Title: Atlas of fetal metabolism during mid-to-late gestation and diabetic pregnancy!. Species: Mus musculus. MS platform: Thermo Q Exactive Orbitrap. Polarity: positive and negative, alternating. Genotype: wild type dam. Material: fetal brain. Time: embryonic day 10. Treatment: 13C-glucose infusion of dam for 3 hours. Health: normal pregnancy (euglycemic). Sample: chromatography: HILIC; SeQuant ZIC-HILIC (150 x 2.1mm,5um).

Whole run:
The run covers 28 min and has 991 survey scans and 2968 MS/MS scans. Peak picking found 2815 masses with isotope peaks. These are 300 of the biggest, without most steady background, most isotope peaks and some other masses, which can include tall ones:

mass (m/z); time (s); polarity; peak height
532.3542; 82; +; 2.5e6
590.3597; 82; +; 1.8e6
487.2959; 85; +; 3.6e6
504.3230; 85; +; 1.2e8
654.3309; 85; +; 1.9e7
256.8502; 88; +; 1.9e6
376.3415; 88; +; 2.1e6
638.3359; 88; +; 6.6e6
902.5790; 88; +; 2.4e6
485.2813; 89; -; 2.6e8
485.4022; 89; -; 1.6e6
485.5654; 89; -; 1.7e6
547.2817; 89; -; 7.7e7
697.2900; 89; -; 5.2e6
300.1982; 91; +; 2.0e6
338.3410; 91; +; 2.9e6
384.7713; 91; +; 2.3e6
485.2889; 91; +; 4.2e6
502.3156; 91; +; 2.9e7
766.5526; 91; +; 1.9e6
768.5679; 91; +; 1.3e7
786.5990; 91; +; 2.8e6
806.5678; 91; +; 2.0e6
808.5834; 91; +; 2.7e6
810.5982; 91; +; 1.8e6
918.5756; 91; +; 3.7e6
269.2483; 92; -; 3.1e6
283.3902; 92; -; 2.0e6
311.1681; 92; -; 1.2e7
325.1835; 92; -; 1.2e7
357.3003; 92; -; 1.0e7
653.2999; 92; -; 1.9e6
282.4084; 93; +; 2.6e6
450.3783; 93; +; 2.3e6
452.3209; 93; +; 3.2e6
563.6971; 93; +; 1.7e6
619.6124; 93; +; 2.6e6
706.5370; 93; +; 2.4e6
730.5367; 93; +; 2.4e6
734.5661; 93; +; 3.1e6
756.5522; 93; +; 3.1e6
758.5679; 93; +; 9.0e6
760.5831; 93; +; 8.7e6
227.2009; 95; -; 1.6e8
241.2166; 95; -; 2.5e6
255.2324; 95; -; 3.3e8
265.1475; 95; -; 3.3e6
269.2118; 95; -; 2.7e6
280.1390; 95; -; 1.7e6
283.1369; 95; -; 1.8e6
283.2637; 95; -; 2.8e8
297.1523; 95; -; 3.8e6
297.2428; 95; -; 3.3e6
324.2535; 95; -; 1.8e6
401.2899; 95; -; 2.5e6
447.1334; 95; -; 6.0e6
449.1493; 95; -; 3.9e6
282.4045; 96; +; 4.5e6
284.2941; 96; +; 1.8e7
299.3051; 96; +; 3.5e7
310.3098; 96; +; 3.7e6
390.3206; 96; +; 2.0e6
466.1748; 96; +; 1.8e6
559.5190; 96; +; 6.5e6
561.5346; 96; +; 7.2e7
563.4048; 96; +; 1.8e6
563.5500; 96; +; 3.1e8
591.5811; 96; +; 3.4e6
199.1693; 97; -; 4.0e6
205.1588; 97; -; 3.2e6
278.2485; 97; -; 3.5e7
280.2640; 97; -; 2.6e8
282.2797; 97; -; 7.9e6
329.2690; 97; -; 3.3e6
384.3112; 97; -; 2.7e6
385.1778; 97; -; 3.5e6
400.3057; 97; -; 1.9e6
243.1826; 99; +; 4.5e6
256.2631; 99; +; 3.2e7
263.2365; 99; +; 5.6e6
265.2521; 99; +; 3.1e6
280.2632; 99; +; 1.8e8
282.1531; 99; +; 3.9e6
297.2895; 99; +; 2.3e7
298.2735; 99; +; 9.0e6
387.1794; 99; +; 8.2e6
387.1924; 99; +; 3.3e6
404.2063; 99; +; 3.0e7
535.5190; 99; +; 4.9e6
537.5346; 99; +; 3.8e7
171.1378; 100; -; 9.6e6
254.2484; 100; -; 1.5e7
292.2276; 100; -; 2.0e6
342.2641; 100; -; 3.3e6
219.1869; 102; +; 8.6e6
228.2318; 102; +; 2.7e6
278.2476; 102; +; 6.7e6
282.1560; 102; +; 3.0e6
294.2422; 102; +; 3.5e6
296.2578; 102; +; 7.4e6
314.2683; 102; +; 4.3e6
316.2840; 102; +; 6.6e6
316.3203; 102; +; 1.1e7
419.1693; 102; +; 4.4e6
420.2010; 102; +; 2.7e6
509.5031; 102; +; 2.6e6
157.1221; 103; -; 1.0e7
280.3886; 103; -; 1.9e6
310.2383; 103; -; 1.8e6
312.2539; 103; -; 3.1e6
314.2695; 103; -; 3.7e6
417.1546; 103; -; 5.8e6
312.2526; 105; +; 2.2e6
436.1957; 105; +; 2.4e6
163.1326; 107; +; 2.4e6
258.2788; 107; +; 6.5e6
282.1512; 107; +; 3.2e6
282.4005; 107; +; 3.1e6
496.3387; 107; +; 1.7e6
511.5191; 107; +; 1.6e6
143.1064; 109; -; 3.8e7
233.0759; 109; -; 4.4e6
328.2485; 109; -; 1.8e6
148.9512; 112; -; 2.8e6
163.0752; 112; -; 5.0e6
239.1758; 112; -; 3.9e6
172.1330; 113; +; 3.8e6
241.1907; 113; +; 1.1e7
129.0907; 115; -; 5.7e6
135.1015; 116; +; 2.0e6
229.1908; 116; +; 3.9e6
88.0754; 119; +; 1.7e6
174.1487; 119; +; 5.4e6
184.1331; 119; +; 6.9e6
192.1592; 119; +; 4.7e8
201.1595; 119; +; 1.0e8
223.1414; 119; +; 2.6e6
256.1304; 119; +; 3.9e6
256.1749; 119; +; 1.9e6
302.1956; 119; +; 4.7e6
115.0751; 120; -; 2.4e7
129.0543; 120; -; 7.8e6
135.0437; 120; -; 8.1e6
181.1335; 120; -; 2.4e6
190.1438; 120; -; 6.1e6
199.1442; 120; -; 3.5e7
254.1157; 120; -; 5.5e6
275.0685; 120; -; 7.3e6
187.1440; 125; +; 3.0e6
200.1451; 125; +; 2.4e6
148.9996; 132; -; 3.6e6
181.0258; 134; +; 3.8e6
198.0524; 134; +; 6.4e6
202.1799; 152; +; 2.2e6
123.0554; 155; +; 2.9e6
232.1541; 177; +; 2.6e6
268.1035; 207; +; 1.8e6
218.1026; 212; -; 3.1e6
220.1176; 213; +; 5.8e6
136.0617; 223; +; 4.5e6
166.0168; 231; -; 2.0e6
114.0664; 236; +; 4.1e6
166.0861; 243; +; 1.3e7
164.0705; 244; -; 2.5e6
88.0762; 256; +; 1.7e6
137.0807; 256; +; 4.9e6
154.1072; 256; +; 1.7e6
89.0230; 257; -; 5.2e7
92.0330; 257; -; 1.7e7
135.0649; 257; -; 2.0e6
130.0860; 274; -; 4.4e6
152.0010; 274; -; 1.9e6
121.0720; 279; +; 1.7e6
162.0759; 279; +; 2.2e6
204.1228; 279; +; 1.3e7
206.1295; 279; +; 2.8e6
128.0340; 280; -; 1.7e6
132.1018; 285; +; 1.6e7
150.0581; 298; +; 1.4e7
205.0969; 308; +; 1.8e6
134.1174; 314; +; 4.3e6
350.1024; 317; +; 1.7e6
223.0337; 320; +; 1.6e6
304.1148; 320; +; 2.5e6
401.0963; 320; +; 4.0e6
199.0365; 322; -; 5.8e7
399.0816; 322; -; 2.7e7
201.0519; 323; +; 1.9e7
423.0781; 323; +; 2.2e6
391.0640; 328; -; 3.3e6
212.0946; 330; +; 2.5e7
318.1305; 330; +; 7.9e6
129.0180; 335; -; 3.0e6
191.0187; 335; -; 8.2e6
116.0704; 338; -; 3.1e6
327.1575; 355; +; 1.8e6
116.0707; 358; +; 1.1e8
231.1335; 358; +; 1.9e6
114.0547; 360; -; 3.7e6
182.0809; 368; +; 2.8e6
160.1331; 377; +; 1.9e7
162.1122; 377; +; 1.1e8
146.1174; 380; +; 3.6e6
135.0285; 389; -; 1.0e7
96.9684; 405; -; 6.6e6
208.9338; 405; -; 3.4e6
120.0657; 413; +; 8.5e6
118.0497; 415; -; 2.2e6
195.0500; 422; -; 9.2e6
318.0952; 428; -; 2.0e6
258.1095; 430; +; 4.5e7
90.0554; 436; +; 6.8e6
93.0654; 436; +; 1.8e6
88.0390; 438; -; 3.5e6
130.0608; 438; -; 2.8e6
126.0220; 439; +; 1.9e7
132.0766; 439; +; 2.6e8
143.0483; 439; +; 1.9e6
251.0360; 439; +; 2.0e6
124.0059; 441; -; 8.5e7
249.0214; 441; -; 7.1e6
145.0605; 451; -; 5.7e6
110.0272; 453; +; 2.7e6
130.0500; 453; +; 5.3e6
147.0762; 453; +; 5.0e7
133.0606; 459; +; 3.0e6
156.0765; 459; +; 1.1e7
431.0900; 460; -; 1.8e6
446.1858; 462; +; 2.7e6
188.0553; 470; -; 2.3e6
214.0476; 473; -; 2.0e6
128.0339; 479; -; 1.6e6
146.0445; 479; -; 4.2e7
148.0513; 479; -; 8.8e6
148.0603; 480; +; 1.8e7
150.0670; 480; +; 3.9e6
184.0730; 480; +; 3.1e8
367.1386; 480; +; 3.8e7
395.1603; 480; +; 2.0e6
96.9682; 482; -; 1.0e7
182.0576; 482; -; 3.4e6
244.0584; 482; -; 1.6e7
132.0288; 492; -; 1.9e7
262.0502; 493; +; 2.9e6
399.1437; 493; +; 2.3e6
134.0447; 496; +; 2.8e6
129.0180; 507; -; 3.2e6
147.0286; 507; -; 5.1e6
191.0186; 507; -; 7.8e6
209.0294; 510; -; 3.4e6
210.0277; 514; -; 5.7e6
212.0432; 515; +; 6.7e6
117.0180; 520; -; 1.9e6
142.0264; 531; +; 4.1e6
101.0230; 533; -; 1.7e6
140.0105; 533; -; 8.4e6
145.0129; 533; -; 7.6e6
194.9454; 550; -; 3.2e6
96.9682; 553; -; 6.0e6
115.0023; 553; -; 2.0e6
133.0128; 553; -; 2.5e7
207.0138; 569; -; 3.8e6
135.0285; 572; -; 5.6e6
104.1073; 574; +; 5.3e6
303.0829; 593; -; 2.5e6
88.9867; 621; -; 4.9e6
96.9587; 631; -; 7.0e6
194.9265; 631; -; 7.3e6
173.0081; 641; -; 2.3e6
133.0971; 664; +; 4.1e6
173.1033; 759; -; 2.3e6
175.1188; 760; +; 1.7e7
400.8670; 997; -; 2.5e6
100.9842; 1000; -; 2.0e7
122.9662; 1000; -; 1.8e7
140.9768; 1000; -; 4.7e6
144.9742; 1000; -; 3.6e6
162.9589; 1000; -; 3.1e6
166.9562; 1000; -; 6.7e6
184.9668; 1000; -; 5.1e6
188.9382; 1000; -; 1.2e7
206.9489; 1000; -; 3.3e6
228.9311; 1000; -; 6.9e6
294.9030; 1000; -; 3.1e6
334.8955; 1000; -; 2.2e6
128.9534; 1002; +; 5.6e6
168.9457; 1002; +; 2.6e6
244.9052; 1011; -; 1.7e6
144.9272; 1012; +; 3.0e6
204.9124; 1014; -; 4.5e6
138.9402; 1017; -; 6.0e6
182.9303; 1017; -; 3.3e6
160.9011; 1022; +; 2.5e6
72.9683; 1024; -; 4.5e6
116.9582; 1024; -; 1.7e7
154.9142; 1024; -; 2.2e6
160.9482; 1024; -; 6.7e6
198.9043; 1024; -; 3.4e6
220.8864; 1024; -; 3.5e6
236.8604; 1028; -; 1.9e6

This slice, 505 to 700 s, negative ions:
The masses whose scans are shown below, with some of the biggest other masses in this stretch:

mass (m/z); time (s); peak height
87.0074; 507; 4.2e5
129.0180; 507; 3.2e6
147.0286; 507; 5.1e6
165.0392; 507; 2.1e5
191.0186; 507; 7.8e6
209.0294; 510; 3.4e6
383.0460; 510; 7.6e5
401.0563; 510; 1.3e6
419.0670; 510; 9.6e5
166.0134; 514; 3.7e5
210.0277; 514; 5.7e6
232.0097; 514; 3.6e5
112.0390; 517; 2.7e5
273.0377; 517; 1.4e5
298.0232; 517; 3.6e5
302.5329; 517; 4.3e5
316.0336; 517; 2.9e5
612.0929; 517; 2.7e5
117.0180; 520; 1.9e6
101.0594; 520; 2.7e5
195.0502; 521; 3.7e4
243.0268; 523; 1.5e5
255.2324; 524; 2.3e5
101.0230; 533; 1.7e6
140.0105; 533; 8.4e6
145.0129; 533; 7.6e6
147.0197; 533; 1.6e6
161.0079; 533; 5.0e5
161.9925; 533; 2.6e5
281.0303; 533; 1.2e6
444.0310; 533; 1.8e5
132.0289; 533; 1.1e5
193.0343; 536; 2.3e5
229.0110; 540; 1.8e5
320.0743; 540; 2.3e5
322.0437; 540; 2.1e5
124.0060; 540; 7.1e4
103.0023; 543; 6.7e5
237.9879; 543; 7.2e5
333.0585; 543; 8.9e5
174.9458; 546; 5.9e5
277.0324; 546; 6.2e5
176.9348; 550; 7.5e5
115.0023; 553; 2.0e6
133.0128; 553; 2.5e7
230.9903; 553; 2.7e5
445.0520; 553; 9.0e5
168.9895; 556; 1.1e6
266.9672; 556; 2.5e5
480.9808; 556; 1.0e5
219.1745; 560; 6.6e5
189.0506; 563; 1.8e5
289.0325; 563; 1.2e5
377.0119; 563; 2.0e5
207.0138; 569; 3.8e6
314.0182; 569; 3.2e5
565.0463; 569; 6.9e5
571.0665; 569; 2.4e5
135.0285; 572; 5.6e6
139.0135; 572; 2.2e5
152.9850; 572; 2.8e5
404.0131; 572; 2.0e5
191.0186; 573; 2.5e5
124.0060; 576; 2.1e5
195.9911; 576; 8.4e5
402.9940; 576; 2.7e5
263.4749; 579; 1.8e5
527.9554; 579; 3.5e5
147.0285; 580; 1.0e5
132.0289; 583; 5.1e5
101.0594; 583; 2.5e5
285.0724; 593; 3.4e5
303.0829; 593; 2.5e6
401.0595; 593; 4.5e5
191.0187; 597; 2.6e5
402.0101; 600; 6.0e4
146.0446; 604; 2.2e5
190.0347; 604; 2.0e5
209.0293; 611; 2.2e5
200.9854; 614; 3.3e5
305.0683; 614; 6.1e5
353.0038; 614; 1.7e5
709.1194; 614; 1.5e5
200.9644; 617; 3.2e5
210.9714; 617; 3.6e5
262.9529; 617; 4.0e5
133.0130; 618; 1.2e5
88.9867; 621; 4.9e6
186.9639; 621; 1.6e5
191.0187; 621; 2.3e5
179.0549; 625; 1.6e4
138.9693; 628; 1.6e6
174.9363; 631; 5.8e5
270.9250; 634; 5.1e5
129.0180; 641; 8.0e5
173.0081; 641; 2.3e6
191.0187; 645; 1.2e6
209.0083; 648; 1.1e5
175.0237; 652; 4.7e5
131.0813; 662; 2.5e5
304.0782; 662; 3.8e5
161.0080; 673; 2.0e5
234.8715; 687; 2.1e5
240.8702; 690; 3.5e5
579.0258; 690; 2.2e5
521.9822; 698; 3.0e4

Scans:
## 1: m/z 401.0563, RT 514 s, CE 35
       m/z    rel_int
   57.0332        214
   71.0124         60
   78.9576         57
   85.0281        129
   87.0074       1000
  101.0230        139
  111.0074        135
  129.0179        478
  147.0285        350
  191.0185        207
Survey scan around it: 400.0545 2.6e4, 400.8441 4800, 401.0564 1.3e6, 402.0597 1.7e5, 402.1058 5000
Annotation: Composition C12H17O15-; not identified further. This ion alone may not settle the call.

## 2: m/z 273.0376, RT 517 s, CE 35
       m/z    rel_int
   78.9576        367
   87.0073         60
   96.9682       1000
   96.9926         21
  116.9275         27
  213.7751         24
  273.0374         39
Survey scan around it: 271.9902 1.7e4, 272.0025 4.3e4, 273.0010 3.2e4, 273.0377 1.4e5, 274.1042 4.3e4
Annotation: C7H14O9P-; most likely C7H15O9P as [M-H]-. No structure assigned.

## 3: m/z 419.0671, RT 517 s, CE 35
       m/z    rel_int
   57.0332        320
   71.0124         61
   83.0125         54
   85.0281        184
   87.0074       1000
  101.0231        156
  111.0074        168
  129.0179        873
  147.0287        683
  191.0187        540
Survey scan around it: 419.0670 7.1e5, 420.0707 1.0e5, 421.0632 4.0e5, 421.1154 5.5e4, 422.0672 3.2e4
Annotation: Composition C12H19O16-; not identified further. This ion alone may not settle the call.

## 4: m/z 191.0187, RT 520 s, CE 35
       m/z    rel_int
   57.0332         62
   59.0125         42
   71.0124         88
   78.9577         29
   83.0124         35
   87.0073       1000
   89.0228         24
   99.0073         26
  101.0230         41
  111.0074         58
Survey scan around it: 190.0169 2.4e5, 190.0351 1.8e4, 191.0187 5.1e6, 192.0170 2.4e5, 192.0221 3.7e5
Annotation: Composition C6H7O7-; not identified further.

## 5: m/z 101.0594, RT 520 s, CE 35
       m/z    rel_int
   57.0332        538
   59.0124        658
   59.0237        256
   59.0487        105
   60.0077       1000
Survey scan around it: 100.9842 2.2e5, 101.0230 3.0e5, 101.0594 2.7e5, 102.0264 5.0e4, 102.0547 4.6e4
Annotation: Neutral losses: C3H6 to 59.0124. No formula scored well. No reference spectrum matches. The spectrum may be mixed.

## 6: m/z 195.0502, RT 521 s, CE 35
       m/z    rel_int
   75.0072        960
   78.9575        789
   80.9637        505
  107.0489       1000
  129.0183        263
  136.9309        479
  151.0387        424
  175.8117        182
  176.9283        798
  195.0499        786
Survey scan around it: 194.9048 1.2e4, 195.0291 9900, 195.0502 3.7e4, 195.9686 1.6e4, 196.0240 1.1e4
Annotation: Composition C6H11O7-; not identified further. A better scan would help confirm this. Some main peaks are unassigned, so the spectrum may be mixed.

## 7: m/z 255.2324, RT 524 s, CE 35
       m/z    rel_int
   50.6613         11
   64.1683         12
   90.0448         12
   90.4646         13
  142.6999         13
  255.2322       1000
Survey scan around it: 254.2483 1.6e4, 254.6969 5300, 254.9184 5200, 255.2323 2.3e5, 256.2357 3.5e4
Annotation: Composition C16H31O2-; not identified further. A better scan would help confirm this.

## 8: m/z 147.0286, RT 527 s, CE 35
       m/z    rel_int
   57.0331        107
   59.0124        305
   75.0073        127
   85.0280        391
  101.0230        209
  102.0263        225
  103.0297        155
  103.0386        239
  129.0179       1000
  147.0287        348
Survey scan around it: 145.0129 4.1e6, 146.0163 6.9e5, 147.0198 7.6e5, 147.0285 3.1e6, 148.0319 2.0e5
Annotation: Composition C5H7O5-; not identified further.

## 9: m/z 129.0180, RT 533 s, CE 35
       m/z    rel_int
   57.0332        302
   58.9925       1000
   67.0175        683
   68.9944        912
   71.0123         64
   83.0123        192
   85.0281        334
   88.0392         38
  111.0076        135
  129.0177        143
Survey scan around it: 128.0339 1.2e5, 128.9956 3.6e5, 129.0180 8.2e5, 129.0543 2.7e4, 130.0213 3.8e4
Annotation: Neutral losses: H2O to 111.0076, CO2 to 85.0281, CH2O2 to 83.0123. No formula scored well. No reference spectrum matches.

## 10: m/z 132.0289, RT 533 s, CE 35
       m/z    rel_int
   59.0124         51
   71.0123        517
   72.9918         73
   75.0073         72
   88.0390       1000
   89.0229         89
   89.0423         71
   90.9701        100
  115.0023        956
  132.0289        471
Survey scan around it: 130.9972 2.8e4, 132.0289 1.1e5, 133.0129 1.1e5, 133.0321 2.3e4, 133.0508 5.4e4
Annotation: Neutral losses: NH3 to 115.0023, CO2 to 88.0390. No formula scored well. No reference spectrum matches.

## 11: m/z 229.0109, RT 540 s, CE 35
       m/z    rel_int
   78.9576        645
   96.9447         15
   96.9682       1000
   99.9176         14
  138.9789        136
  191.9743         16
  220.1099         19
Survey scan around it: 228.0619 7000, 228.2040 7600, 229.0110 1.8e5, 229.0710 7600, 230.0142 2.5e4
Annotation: Composition C5H10O8P-; not identified further. A better scan would help confirm this.

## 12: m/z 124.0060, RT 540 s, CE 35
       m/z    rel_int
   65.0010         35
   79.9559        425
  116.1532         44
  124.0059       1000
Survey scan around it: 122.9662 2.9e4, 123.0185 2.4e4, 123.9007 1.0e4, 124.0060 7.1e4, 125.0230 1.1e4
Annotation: Likely inorganic or metal-containing ion. A better scan would help confirm this. Confidence 0.78.

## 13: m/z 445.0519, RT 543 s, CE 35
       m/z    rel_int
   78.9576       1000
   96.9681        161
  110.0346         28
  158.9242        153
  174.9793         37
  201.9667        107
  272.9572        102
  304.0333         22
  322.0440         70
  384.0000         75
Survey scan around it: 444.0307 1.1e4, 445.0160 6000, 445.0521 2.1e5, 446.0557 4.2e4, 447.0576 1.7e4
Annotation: Likely Cdp-ethanolamine, NCCOP(=O)(O)OP(=O)(O)OCC1OC(n2ccc(N)nc2=O)C(O)C1O (C11H20N4O11P2, [M-H]-).

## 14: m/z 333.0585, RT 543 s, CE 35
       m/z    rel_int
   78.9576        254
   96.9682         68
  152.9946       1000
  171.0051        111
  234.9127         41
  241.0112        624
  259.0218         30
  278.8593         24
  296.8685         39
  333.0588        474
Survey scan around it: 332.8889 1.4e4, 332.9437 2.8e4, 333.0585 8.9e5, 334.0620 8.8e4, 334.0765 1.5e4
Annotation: Candidate ion formulas, none certain: C11H13N2O10- 0.13; C10H14N4O7P- 0.11. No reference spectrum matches.

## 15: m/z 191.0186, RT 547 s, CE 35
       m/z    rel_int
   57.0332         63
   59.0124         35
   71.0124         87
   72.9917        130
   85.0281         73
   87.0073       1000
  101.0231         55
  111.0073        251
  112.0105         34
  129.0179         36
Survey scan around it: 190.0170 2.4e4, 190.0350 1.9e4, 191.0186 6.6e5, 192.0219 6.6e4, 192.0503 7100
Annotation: Composition C6H7O7-; not identified further.

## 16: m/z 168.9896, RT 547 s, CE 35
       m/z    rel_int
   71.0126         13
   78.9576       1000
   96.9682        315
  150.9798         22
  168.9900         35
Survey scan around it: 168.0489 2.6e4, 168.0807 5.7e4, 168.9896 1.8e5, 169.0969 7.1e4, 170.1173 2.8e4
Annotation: Composition C3H6O6P-; not identified further.

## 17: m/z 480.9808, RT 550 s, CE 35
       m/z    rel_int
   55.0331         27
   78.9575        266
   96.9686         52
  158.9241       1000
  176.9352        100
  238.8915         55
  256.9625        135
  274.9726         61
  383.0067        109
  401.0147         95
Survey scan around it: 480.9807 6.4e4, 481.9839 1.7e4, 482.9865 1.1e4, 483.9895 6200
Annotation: Tentatively TTP, Cc1cn(C2CC(O)C(COP(=O)(O)OP(=O)(O)OP(=O)(O)O)O2)c(=O)[nH]c1=O (C10H17N2O14P3, [M-H]-). Some main peaks are unassigned, so the spectrum may be mixed.

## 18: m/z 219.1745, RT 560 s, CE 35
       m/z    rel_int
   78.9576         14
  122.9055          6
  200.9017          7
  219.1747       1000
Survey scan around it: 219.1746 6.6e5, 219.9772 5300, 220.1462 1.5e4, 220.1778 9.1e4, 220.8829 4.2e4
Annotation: Ion formula probably C15H23O-.

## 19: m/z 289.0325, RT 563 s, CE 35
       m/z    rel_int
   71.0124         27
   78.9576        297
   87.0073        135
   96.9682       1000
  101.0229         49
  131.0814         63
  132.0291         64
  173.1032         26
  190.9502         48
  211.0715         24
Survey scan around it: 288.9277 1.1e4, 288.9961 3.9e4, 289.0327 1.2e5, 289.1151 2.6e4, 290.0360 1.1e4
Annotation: C7H14O10P-; most likely C7H15O10P as [M-H]-. No structure assigned.

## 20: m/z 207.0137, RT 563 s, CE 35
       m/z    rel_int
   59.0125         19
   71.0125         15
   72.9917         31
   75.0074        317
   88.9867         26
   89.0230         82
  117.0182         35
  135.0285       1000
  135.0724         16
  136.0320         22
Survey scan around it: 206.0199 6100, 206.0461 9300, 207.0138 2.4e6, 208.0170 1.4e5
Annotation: Ion formula probably C6H7O8-. A better scan would help confirm this.

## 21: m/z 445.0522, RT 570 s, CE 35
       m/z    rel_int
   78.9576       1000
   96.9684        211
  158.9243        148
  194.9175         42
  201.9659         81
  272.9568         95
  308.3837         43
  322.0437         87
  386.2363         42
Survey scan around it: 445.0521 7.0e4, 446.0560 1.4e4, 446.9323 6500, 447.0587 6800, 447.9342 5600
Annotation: Likely Cdp-ethanolamine, NCCOP(=O)(O)OP(=O)(O)OCC1OC(n2ccc(N)nc2=O)C(O)C1O (C11H20N4O11P2, [M-H]-).

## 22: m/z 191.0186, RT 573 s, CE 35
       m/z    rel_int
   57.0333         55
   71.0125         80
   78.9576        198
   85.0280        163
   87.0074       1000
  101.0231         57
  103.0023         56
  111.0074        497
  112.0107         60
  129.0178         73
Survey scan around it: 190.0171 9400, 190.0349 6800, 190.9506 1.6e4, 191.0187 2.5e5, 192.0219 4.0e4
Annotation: Tentatively Citric acid, O=C(O)CC(O)(CC(=O)O)C(=O)O (C6H8O7, [M-H]-).

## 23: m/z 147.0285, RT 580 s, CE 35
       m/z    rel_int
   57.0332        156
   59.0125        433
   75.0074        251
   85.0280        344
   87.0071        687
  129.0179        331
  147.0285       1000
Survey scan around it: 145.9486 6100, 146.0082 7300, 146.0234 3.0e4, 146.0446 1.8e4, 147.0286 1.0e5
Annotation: Neutral losses: H2O to 129.0179, C2H4O2 to 87.0071. No formula scored well. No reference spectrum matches.

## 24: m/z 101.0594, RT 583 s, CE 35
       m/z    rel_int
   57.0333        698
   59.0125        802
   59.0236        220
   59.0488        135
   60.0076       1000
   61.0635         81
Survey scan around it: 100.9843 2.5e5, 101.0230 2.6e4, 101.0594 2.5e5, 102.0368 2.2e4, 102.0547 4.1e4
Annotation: Neutral losses: C3H6 to 59.0125. No formula scored well. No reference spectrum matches. The spectrum may be mixed.

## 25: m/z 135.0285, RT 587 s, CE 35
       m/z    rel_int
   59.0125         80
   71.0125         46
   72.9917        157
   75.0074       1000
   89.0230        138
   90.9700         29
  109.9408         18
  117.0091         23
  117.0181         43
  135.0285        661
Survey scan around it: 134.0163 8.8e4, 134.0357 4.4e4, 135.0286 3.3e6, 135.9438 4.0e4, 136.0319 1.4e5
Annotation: Neutral losses: CH2O2 to 89.0230, C2H4O2 to 75.0074. No formula scored well. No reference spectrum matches.

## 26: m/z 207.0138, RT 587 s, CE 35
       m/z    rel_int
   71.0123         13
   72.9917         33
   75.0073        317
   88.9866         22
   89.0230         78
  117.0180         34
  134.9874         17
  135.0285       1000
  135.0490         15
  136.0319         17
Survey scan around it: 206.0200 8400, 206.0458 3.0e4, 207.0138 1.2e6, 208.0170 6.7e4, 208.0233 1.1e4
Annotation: Ion formula probably C6H7O8-. A better scan would help confirm this.

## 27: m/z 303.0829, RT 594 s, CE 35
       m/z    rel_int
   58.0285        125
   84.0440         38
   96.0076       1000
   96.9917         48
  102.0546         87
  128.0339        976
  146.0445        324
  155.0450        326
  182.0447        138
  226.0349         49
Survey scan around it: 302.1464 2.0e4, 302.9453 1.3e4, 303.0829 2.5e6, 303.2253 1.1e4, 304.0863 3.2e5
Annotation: [M-H]- of C11H16N2O8; probably spaglumic acid, CC(=O)NC(CC(=O)O)C(=O)NC(CCC(=O)O)C(=O)O or a near isomer.

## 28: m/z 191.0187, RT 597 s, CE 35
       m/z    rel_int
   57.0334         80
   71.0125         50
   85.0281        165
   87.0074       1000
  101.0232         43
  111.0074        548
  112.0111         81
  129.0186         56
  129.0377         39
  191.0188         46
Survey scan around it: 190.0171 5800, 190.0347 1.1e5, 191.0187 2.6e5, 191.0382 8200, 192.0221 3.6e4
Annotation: Tentatively Citric acid, O=C(O)CC(O)(CC(=O)O)C(=O)O (C6H8O7, [M-H]-).

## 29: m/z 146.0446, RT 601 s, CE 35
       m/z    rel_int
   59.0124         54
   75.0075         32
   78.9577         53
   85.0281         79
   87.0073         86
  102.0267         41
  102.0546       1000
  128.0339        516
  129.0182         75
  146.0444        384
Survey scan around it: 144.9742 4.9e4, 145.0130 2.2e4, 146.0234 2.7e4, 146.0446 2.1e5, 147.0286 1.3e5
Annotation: Neutral losses: H2O to 128.0339, CO2 to 102.0546. No formula scored well. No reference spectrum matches.

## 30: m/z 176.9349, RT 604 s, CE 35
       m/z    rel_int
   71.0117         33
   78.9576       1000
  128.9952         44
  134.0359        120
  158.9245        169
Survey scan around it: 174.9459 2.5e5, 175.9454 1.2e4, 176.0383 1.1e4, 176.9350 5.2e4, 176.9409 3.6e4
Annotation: Neutral losses: H2O to 158.9245, H3PO4 to 78.9576. No formula scored well. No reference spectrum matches.

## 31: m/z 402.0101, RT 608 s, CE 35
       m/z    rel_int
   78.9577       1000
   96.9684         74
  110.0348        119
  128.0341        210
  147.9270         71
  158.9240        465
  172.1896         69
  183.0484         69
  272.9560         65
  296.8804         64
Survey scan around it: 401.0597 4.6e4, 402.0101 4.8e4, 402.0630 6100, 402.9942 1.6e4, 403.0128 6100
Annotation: Composition C9H14N3O11P2-; not identified further. A better scan would help confirm this.

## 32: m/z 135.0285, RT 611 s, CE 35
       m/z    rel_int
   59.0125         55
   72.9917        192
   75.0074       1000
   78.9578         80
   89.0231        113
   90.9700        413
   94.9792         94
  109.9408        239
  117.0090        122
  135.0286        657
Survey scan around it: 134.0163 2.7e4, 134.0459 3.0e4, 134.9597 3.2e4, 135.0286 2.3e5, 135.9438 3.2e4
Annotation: Neutral losses: CH2O2 to 89.0231, C2H4O2 to 75.0074. No formula scored well. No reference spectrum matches.

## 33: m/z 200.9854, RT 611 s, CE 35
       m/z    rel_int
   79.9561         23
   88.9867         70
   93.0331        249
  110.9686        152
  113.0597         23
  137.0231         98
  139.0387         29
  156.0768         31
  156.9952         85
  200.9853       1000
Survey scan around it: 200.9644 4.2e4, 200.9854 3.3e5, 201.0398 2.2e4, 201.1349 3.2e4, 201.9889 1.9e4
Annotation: Composition C7H5O5S-; not identified further. A better scan would help confirm this.

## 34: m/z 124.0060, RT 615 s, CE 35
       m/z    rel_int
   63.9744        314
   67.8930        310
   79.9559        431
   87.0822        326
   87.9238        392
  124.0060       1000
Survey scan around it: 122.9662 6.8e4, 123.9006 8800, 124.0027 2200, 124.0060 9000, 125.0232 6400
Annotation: Likely inorganic or metal-containing ion. Confidence 0.65. The spectrum may be mixed.

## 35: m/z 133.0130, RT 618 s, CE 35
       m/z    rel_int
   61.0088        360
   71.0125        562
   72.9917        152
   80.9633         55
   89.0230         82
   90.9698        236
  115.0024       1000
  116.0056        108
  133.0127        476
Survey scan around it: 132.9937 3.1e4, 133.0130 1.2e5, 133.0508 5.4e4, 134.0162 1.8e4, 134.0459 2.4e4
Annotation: Neutral losses: H2O to 115.0024, C2H4O2 to 72.9917. No formula scored well. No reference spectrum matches.

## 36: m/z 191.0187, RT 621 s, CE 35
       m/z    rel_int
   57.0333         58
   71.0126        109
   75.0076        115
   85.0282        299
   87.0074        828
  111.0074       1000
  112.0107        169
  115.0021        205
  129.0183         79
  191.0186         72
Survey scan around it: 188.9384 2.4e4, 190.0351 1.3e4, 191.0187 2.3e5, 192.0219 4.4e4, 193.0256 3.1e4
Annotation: Composition C6H7O7-; not identified further. A better scan would help confirm this.

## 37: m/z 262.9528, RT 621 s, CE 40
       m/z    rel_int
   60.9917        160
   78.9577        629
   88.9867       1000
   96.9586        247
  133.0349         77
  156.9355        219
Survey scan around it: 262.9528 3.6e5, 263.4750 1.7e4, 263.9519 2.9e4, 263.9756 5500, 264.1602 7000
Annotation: Likely inorganic or metal-containing ion. Confidence 0.80.

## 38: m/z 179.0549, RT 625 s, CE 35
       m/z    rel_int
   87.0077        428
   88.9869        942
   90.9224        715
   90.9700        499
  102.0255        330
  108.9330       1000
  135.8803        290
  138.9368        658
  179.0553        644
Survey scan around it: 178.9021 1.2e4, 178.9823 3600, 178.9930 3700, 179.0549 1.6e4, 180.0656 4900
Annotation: Composition C6H11O6-; not identified further. A better scan would help confirm this. Some main peaks are unassigned, so the spectrum may be mixed. The spectrum may be mixed.

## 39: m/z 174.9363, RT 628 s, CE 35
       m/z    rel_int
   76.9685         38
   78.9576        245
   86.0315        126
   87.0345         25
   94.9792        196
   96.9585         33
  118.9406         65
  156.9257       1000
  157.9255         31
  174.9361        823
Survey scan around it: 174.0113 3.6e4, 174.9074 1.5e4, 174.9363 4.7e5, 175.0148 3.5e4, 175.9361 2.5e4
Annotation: Likely inorganic or metal-containing ion. Confidence 0.80.

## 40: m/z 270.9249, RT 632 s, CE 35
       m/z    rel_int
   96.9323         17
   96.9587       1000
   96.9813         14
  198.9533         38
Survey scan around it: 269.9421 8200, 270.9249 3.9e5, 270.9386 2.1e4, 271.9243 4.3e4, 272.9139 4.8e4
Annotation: Likely inorganic or metal-containing ion. Confidence 0.80.

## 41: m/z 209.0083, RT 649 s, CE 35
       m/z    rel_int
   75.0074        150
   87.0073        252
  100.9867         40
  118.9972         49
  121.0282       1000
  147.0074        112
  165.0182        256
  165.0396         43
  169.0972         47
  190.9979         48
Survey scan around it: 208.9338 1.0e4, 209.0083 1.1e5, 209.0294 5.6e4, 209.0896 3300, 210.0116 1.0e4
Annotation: Ion formula probably C9H5O6-. This spectrum alone may not be enough to confirm it.

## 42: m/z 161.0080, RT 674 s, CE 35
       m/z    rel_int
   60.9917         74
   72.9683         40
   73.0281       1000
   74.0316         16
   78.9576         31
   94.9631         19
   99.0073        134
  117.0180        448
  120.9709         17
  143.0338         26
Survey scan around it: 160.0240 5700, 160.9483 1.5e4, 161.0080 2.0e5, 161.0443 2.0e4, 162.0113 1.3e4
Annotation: Composition C5H5O6-; not identified further. A better scan would help confirm this.

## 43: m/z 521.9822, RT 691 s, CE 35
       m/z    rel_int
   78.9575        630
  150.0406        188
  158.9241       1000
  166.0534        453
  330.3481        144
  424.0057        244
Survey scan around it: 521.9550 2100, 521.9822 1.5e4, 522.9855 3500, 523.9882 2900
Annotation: Composition C10H15N5O14P3-; not identified further. Some main peaks are unassigned, so the spectrum may be mixed.

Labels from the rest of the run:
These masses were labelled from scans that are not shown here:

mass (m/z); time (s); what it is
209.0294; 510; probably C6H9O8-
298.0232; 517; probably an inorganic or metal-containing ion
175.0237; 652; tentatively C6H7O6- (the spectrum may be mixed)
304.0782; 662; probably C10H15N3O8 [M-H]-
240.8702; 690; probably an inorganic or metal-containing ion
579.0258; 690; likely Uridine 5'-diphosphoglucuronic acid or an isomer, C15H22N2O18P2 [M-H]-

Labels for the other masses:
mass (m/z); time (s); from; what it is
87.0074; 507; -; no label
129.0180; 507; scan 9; no label
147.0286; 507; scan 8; probably C5H7O5-
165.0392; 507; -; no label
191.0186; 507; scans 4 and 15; probably C6H7O7-
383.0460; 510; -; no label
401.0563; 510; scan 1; probably C12H17O15-
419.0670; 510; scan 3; probably C12H19O16-
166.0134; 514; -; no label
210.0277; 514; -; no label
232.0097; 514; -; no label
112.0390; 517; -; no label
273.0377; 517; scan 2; probably C7H15O9P [M-H]-
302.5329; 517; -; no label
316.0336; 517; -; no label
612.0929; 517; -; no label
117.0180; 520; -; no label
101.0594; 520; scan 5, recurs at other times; no label (perhaps background, or a peak's tail)
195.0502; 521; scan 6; probably C6H11O7- (the spectrum may be mixed)
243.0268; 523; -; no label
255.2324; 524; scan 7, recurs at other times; probably C16H31O2- (perhaps background, or a peak's tail)
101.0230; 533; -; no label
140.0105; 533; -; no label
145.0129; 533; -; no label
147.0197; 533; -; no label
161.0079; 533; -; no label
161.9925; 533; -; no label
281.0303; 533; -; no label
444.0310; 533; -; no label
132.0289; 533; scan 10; no label
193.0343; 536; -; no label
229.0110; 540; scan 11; probably C5H10O8P-
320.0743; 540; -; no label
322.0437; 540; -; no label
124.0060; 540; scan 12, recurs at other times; probably an inorganic or metal-containing ion (perhaps background, or a peak's tail)
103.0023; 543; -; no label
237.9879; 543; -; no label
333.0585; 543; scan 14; no label
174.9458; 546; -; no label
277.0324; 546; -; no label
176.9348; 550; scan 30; no label
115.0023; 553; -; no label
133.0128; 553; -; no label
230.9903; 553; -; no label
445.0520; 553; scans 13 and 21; likely Cdp-ethanolamine, C11H20N4O11P2 [M-H]-
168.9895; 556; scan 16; probably C3H6O6P-
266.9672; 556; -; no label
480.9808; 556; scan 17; tentatively TTP, C10H17N2O14P3 [M-H]- (the spectrum may be mixed)
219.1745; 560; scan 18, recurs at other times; tentatively C15H23O- (perhaps background, or a peak's tail)
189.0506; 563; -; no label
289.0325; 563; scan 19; probably C7H15O10P [M-H]-
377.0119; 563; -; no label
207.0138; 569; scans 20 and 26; tentatively C6H7O8-
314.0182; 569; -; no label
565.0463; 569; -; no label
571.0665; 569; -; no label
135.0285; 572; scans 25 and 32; no label
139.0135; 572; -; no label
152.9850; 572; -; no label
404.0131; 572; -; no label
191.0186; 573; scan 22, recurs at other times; tentatively Citric acid, C6H8O7 [M-H]- (perhaps background, or a peak's tail)
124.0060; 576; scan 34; probably an inorganic or metal-containing ion
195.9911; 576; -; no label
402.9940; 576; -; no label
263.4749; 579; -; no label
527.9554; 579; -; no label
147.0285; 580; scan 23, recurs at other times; no label (perhaps background, or a peak's tail)
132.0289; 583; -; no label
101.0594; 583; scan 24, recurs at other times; no label (perhaps background, or a peak's tail)
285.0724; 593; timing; probably [M-H-H2O]- of the molecule that gives 303.0829 (likely spaglumic acid or an isomer)
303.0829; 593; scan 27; likely spaglumic acid or an isomer, C11H16N2O8 [M-H]-
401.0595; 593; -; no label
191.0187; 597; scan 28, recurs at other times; tentatively Citric acid, C6H8O7 [M-H]- (perhaps background, or a peak's tail)
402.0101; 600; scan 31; probably C9H14N3O11P2-
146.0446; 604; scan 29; no label
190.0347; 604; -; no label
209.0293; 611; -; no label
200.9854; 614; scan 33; probably C7H5O5S-
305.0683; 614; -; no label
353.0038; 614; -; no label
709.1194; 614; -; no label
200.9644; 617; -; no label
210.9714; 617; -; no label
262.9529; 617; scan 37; probably an inorganic or metal-containing ion
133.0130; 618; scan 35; no label
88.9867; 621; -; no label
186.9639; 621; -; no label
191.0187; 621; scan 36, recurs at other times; probably C6H7O7- (perhaps background, or a peak's tail)
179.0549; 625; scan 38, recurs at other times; probably C6H11O6- (the spectrum may be mixed) (perhaps background, or a peak's tail)
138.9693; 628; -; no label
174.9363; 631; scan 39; probably an inorganic or metal-containing ion
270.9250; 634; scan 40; probably an inorganic or metal-containing ion
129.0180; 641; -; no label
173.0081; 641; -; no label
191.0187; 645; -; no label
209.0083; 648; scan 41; tentatively C9H5O6-
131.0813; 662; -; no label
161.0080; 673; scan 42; probably C5H5O6-
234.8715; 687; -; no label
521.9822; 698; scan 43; probably C10H15N5O14P3- (the spectrum may be mixed)

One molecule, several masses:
- At 593 s, 2 masses probably come from one molecule, likely spaglumic acid or an isomer (C11H16N2O8): 303.0829 [M-H]- and 285.0724 [M-H-H2O]-.